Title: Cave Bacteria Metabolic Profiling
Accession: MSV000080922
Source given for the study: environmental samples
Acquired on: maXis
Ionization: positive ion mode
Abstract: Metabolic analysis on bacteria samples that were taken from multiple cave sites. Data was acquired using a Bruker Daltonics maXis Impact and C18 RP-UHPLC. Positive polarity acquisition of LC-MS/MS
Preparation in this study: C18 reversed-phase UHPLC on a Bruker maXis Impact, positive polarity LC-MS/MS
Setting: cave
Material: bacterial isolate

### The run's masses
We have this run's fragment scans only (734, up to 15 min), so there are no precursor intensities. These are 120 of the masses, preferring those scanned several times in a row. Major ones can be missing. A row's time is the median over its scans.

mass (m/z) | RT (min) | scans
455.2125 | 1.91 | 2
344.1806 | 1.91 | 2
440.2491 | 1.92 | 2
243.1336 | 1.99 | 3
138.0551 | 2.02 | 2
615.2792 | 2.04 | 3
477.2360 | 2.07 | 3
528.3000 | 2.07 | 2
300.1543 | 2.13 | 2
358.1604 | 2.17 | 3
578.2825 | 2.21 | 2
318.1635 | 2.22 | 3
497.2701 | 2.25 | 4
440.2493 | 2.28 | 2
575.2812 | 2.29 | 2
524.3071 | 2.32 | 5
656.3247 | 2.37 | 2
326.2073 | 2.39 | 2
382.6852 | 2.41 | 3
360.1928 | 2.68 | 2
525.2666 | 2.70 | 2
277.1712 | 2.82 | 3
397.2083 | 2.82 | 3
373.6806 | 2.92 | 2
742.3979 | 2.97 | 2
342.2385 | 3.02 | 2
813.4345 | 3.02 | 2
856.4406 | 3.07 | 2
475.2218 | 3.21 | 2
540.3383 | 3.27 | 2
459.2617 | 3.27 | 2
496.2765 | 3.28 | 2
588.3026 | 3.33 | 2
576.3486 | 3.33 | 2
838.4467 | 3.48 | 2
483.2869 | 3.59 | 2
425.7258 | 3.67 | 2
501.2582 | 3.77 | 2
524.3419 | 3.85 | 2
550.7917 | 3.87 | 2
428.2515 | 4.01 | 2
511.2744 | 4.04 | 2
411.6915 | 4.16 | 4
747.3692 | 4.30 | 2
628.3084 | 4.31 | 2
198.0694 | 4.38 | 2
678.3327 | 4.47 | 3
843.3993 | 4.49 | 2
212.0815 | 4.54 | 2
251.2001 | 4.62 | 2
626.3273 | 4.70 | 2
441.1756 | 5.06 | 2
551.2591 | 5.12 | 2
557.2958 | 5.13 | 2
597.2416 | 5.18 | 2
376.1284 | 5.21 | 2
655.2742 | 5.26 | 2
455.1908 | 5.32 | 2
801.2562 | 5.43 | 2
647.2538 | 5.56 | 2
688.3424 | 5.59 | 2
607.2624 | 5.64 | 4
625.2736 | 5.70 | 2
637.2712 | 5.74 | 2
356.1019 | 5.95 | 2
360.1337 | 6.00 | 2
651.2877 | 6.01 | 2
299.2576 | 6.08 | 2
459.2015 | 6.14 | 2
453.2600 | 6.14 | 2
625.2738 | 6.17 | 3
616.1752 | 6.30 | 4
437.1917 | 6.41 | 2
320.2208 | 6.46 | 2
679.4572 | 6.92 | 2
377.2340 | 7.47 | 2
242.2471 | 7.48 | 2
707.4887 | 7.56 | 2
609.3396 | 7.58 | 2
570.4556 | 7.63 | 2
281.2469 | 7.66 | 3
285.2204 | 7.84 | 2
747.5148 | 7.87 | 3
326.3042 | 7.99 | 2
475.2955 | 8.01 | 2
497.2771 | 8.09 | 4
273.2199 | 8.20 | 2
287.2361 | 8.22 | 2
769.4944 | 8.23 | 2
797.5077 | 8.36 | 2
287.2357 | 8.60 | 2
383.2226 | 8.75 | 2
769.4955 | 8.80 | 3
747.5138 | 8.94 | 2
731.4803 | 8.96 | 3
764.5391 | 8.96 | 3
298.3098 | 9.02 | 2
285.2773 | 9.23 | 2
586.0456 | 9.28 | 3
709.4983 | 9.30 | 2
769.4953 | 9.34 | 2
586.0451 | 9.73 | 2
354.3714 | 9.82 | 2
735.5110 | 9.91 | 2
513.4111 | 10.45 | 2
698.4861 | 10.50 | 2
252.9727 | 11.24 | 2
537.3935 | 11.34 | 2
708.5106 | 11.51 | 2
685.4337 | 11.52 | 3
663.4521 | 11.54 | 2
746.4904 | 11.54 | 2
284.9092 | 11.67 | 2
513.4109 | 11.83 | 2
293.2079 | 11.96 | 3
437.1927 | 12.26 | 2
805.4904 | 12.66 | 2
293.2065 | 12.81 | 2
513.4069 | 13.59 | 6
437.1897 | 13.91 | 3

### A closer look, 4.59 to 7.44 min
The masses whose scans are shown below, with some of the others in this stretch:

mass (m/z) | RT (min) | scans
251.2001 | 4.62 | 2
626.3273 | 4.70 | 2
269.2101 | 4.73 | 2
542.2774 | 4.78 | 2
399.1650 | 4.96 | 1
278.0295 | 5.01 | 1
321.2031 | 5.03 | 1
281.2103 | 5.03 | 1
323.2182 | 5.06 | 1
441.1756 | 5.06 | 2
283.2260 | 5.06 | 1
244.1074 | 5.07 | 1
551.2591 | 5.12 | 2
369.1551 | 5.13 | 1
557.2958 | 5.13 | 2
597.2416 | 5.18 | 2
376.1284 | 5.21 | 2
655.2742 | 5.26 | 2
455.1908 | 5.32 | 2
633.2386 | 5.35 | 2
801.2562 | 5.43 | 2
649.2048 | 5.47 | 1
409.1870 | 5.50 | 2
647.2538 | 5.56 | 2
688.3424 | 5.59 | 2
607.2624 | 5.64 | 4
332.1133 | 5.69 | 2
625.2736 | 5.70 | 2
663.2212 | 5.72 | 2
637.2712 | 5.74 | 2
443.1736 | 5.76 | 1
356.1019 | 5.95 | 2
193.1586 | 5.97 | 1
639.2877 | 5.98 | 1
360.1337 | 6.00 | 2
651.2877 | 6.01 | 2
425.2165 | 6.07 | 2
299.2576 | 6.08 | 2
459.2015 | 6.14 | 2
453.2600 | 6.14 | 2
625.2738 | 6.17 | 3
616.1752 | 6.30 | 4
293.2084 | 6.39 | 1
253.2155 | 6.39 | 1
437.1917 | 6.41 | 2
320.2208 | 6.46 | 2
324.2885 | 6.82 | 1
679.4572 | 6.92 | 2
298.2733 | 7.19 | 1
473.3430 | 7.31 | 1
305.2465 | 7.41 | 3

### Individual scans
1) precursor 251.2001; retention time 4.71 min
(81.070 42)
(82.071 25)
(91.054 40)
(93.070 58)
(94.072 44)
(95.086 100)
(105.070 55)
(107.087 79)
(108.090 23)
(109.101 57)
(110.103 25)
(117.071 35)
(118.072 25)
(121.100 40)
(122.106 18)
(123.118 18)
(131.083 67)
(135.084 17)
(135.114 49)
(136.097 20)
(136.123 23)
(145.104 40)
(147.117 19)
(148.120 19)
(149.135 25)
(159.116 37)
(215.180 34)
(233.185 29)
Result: Ion formula C16H27O2+; adduct and structure open. (p = 1.00).
Assigned peaks: 81.070 = C6H9+ | 91.054 = C7H7+ | 93.070 = C7H9+ | 95.086 = C7H11+ | 105.070 = C8H9+ | 107.087 = C8H11+ | 109.101 = C8H13+ | 117.071 = C9H9+ | 121.100 = C9H13+ | 123.118 = C9H15+ | 147.117 = C11H15+ | 215.180 = C16H23+ loss of 2 H2O

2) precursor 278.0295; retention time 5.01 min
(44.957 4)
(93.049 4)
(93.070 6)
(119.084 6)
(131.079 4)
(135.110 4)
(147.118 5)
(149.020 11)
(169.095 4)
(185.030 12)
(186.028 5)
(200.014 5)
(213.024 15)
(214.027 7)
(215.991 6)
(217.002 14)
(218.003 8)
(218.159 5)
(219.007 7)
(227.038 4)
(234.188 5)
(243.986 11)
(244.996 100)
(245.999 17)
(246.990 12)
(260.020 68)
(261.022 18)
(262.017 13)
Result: Best ion formula, uncertain: C13H12NO2S2+. (p = 0.57).
Assigned peaks: 93.070 = C7H9+ | 246.990 = C12H7O2S2+ loss of CH5N | 260.020 = C13H10NOS2+ loss of H2O

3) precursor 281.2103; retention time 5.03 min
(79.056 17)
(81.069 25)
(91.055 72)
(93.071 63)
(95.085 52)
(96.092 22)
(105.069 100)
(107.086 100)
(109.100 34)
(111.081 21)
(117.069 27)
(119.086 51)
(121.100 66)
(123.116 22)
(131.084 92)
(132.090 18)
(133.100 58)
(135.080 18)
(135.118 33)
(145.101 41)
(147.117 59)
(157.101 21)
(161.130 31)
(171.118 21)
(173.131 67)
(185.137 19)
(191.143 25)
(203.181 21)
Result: Best ion formula, uncertain: C17H29O3+. (p = 0.88).
Assigned peaks: 79.056 = C6H7+ | 81.069 = C6H9+ | 91.055 = C7H7+ | 93.071 = C7H9+ | 95.085 = C7H11+ | 105.069 = C8H9+ | 107.086 = C8H11+ | 109.100 = C8H13+ | 111.081 = C7H11O+ | 117.069 = C9H9+ | 119.086 = C9H11+ | 121.100 = C9H13+ | 123.116 = C9H15+ | 131.084 = C10H11+ | 133.100 = C10H13+ | 135.080 = C9H11O+ | 135.118 = C10H15+ | 145.101 = C11H13+ | 147.117 = C11H15+ | 191.143 = C13H19O+ loss of C4H10O2 | 203.181 = C15H23+ loss of C2H6O3
Structure candidates for C17H28O3 [M+H]+, most likely first: CC(=O)OCC=C(C)CCC=C(CO)CCC=C(C)C: 15% | none of these: 85%

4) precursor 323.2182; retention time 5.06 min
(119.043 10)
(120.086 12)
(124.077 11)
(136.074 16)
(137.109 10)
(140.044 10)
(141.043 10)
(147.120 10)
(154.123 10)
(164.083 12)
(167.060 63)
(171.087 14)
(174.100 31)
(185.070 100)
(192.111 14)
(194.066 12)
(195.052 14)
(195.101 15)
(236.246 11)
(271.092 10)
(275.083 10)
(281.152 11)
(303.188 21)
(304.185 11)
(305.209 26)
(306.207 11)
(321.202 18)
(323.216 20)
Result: Losses from the precursor: H2O to 305.209. By mass alone: 137.109 C8H13N2+.

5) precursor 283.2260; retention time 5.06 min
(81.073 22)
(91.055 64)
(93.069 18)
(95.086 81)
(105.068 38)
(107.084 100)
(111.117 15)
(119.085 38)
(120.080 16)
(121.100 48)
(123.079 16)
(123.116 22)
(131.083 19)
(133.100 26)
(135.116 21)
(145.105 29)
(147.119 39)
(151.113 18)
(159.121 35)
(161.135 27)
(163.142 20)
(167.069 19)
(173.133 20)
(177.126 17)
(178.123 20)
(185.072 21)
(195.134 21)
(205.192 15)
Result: By mass alone: 111.117 C8H15+, 95.086 C7H11+.

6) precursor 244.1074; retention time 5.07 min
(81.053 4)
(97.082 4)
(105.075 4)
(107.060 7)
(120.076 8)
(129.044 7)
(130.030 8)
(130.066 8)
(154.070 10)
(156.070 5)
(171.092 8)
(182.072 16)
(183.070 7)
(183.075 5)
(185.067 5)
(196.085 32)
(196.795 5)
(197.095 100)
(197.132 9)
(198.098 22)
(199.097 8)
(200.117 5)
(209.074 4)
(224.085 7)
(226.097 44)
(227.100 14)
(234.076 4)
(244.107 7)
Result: Ion C13H14N3O2+, likely [M+H]+ of C13H13N3O2; structure open. (p = 0.74).
Assigned peaks: 107.060 = C6H7N2+ | 129.044 = C8H5N2+ | 130.066 = C9H8N+ | 171.092 = C11H11N2+ loss of C2H3NO2 | 182.072 = C11H8N3+ loss of C2H6O2 | 196.085 = C12H10N3+ loss of CH4O2 | 200.117 = C12H14N3+ loss of CO2 | 226.097 = C13H12N3O+ loss of H2O | 244.107 = C13H14N3O2+ (precursor)

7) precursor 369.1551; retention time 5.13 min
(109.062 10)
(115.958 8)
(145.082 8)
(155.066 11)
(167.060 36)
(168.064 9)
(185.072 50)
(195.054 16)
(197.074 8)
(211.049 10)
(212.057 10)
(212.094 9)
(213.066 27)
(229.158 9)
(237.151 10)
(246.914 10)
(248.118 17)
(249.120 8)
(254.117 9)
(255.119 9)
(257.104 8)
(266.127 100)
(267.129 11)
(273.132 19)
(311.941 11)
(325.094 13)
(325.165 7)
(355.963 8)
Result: Ranked ion formulas (unconfirmed): C19H21N4O4+ 0.28.

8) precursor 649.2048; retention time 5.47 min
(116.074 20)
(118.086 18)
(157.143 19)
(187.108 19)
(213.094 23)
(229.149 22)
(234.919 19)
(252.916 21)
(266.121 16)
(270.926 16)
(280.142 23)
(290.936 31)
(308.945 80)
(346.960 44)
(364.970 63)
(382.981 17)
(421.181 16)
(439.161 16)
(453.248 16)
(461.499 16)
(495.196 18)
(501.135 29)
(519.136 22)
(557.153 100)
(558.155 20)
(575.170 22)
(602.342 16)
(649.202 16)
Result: By mass alone: 157.143 C7H17N4+, 118.086 C5H12NO2+.

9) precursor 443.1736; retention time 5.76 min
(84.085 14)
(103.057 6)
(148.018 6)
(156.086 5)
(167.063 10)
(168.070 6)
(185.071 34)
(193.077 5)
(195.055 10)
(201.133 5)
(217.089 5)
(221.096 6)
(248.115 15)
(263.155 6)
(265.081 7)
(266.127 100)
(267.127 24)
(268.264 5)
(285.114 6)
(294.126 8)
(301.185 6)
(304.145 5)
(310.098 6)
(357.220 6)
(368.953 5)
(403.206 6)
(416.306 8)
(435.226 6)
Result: Ranked ion formulas (unconfirmed): C22H27N4O4S+ 0.10.

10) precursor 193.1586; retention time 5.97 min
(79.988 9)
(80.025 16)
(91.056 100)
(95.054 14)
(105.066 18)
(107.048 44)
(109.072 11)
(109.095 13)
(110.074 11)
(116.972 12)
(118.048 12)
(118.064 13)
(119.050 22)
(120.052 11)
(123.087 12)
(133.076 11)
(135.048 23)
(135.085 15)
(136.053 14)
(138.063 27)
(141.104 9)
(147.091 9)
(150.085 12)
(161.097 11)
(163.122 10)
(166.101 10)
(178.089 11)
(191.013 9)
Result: Best ion formula, uncertain: C13H21O+. Much of the strong signal is not assigned to this ion.

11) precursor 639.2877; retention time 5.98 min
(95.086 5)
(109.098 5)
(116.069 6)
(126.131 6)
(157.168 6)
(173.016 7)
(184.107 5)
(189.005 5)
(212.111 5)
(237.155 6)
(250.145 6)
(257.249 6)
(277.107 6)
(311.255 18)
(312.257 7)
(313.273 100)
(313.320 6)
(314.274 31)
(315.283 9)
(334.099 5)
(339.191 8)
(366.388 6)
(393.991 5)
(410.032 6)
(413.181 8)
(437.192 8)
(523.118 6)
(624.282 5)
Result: By mass alone: 116.069 C5H10NO2+, 95.086 C7H11+.

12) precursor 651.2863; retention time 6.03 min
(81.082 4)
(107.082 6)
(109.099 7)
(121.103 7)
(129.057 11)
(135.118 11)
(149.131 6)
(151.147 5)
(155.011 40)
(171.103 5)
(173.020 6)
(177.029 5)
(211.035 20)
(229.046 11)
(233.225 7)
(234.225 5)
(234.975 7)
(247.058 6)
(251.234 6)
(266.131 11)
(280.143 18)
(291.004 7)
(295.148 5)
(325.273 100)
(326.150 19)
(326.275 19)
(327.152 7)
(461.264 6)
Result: By mass alone: 135.118 C10H15+, 121.103 C9H13+.

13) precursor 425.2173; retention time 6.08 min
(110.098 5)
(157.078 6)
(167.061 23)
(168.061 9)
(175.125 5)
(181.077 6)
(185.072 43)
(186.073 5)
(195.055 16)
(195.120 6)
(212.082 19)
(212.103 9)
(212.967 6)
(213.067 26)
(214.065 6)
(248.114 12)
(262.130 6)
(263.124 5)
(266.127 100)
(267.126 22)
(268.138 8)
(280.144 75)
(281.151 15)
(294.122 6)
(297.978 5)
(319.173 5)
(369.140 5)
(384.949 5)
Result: Ion C23H29N4O4+, likely [M+H]+ of C23H28N4O4; structure open. (p = 0.95). Likely class: Carboxylic acids and derivatives.
Assigned peaks: 110.098 = C7H12N+ | 167.061 = C11H7N2+ | 175.125 = C11H15N2+ | 181.077 = C12H9N2+ | 185.072 = C11H9N2O+ | 195.055 = C12H7N2O+ | 212.082 = C12H10N3O+ | 212.103 = C9H14N3O3+ | 213.067 = C12H9N2O2+ | 266.127 = C16H16N3O+ | 267.126 = C15H15N4O+ | 280.144 = C17H18N3O+ | 294.122 = C17H16N3O2+ | 319.173 = C16H23N4O3+
Structure candidates for C23H28N4O4 [M+H]+, most likely first: CC(C)CC(NC(=O)c1cc2c(cn1)[nH]c1ccccc12)C(=O)NC(C(=O)O)C(C)C: 21% | CCC(C)C(NC(=O)c1cc2c(cn1)[nH]c1ccccc12)C(=O)NC(C(=O)O)C(C)C: 19% | none of these: 60%

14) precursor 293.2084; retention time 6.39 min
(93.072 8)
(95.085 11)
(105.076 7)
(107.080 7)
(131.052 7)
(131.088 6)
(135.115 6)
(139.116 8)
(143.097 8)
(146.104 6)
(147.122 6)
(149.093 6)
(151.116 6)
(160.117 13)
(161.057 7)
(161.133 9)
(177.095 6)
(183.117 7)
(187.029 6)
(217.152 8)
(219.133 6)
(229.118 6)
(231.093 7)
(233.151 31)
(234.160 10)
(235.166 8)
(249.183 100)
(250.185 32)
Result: Best ion formula, uncertain: C16H30NaO3+. This ion alone may not settle the call. (p = 0.82).
Assigned peaks: 93.072 = C7H9+ | 95.085 = C7H11+ | 149.093 = C8H14NaO+ | 161.133 = C12H17+ | 233.151 = C13H22NaO2+ loss of C3H8O | 235.166 = C13H24NaO2+ loss of C3H6O

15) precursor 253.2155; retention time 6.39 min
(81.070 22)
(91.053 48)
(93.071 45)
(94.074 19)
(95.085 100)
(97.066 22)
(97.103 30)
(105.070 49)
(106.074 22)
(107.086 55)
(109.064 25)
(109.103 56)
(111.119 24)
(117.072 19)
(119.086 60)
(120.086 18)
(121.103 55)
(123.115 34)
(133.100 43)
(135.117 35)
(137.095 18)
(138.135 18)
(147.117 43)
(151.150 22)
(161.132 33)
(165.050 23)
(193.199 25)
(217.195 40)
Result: Losses from the precursor: 2 H2O to 217.195. By mass alone: 151.150 C11H19+, 109.103 C8H13+, 97.103 C7H13+, 93.071 C7H9+.

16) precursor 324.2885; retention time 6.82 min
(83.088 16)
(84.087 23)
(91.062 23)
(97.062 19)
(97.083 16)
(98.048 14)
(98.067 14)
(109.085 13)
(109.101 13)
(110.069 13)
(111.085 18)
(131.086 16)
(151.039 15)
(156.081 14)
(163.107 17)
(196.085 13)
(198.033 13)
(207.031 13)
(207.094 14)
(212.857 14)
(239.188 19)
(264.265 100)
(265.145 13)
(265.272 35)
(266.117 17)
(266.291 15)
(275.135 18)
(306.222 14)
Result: Losses from the precursor: C2H4O2 to 264.265.

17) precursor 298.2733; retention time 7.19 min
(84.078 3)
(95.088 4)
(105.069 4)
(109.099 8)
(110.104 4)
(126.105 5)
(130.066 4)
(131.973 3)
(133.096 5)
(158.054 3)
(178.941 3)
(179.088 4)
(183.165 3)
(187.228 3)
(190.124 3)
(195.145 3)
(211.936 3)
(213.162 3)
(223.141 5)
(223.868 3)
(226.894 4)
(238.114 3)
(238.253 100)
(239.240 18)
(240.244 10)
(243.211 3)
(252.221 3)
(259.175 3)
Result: Ion C18H36NO2+, likely [M+H]+ of C18H35NO2; structure open. (p = 0.79).
Assigned peaks: 105.069 = C8H9+ | 238.253 = C16H32N+ loss of C2H4O2

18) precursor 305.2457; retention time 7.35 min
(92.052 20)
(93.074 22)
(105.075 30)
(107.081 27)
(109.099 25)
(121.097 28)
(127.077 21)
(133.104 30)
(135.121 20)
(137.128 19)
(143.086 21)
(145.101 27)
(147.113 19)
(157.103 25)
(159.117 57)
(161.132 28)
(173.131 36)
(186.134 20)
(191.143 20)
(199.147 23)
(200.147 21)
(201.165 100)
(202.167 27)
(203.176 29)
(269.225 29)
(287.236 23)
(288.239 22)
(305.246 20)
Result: Ion formula C20H33O2+; adduct and structure open. Much of the strong signal is not assigned to this ion.

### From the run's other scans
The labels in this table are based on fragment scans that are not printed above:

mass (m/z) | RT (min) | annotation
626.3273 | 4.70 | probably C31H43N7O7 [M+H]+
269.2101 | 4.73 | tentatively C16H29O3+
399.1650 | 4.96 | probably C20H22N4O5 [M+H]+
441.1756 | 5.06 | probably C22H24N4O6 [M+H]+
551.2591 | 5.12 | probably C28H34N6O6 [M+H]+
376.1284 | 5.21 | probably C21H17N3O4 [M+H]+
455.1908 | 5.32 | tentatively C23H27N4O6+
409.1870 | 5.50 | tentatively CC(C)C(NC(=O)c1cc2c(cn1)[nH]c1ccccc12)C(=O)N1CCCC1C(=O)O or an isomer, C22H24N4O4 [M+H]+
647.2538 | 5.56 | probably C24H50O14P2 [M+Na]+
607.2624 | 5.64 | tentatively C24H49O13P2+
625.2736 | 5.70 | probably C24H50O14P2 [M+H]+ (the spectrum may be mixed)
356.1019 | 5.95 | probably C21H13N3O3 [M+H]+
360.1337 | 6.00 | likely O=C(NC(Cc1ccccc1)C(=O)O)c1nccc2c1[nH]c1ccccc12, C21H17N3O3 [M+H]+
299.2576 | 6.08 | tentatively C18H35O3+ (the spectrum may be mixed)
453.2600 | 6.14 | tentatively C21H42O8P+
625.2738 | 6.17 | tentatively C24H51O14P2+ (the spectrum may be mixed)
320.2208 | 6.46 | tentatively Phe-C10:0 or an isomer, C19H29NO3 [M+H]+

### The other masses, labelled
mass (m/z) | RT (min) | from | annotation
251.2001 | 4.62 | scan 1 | C16H27O2+
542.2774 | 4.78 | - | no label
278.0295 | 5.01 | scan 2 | tentatively C13H12NO2S2+
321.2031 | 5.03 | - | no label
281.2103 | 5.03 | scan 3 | tentatively C17H29O3+
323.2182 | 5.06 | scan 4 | no label
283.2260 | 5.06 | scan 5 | no label
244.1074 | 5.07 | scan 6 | probably C13H13N3O2 [M+H]+
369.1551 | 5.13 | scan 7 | no label
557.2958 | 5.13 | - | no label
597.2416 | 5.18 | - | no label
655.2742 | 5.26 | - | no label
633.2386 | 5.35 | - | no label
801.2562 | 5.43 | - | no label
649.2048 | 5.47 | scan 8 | no label
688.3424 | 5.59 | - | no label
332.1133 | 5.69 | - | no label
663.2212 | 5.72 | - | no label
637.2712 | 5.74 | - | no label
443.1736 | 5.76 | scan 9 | no label
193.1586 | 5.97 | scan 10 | tentatively C13H21O+ (the spectrum may be mixed)
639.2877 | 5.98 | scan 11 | no label
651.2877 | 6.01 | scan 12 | no label
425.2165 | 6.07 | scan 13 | probably C23H28N4O4 [M+H]+
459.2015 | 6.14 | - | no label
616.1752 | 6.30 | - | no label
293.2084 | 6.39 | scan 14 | tentatively C16H30NaO3+
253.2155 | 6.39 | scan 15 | no label
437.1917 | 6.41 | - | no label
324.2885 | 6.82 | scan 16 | no label
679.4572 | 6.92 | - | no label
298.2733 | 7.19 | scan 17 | probably C18H35NO2 [M+H]+
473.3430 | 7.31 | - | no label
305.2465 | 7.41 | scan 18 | probably C20H33O2+ (the spectrum may be mixed)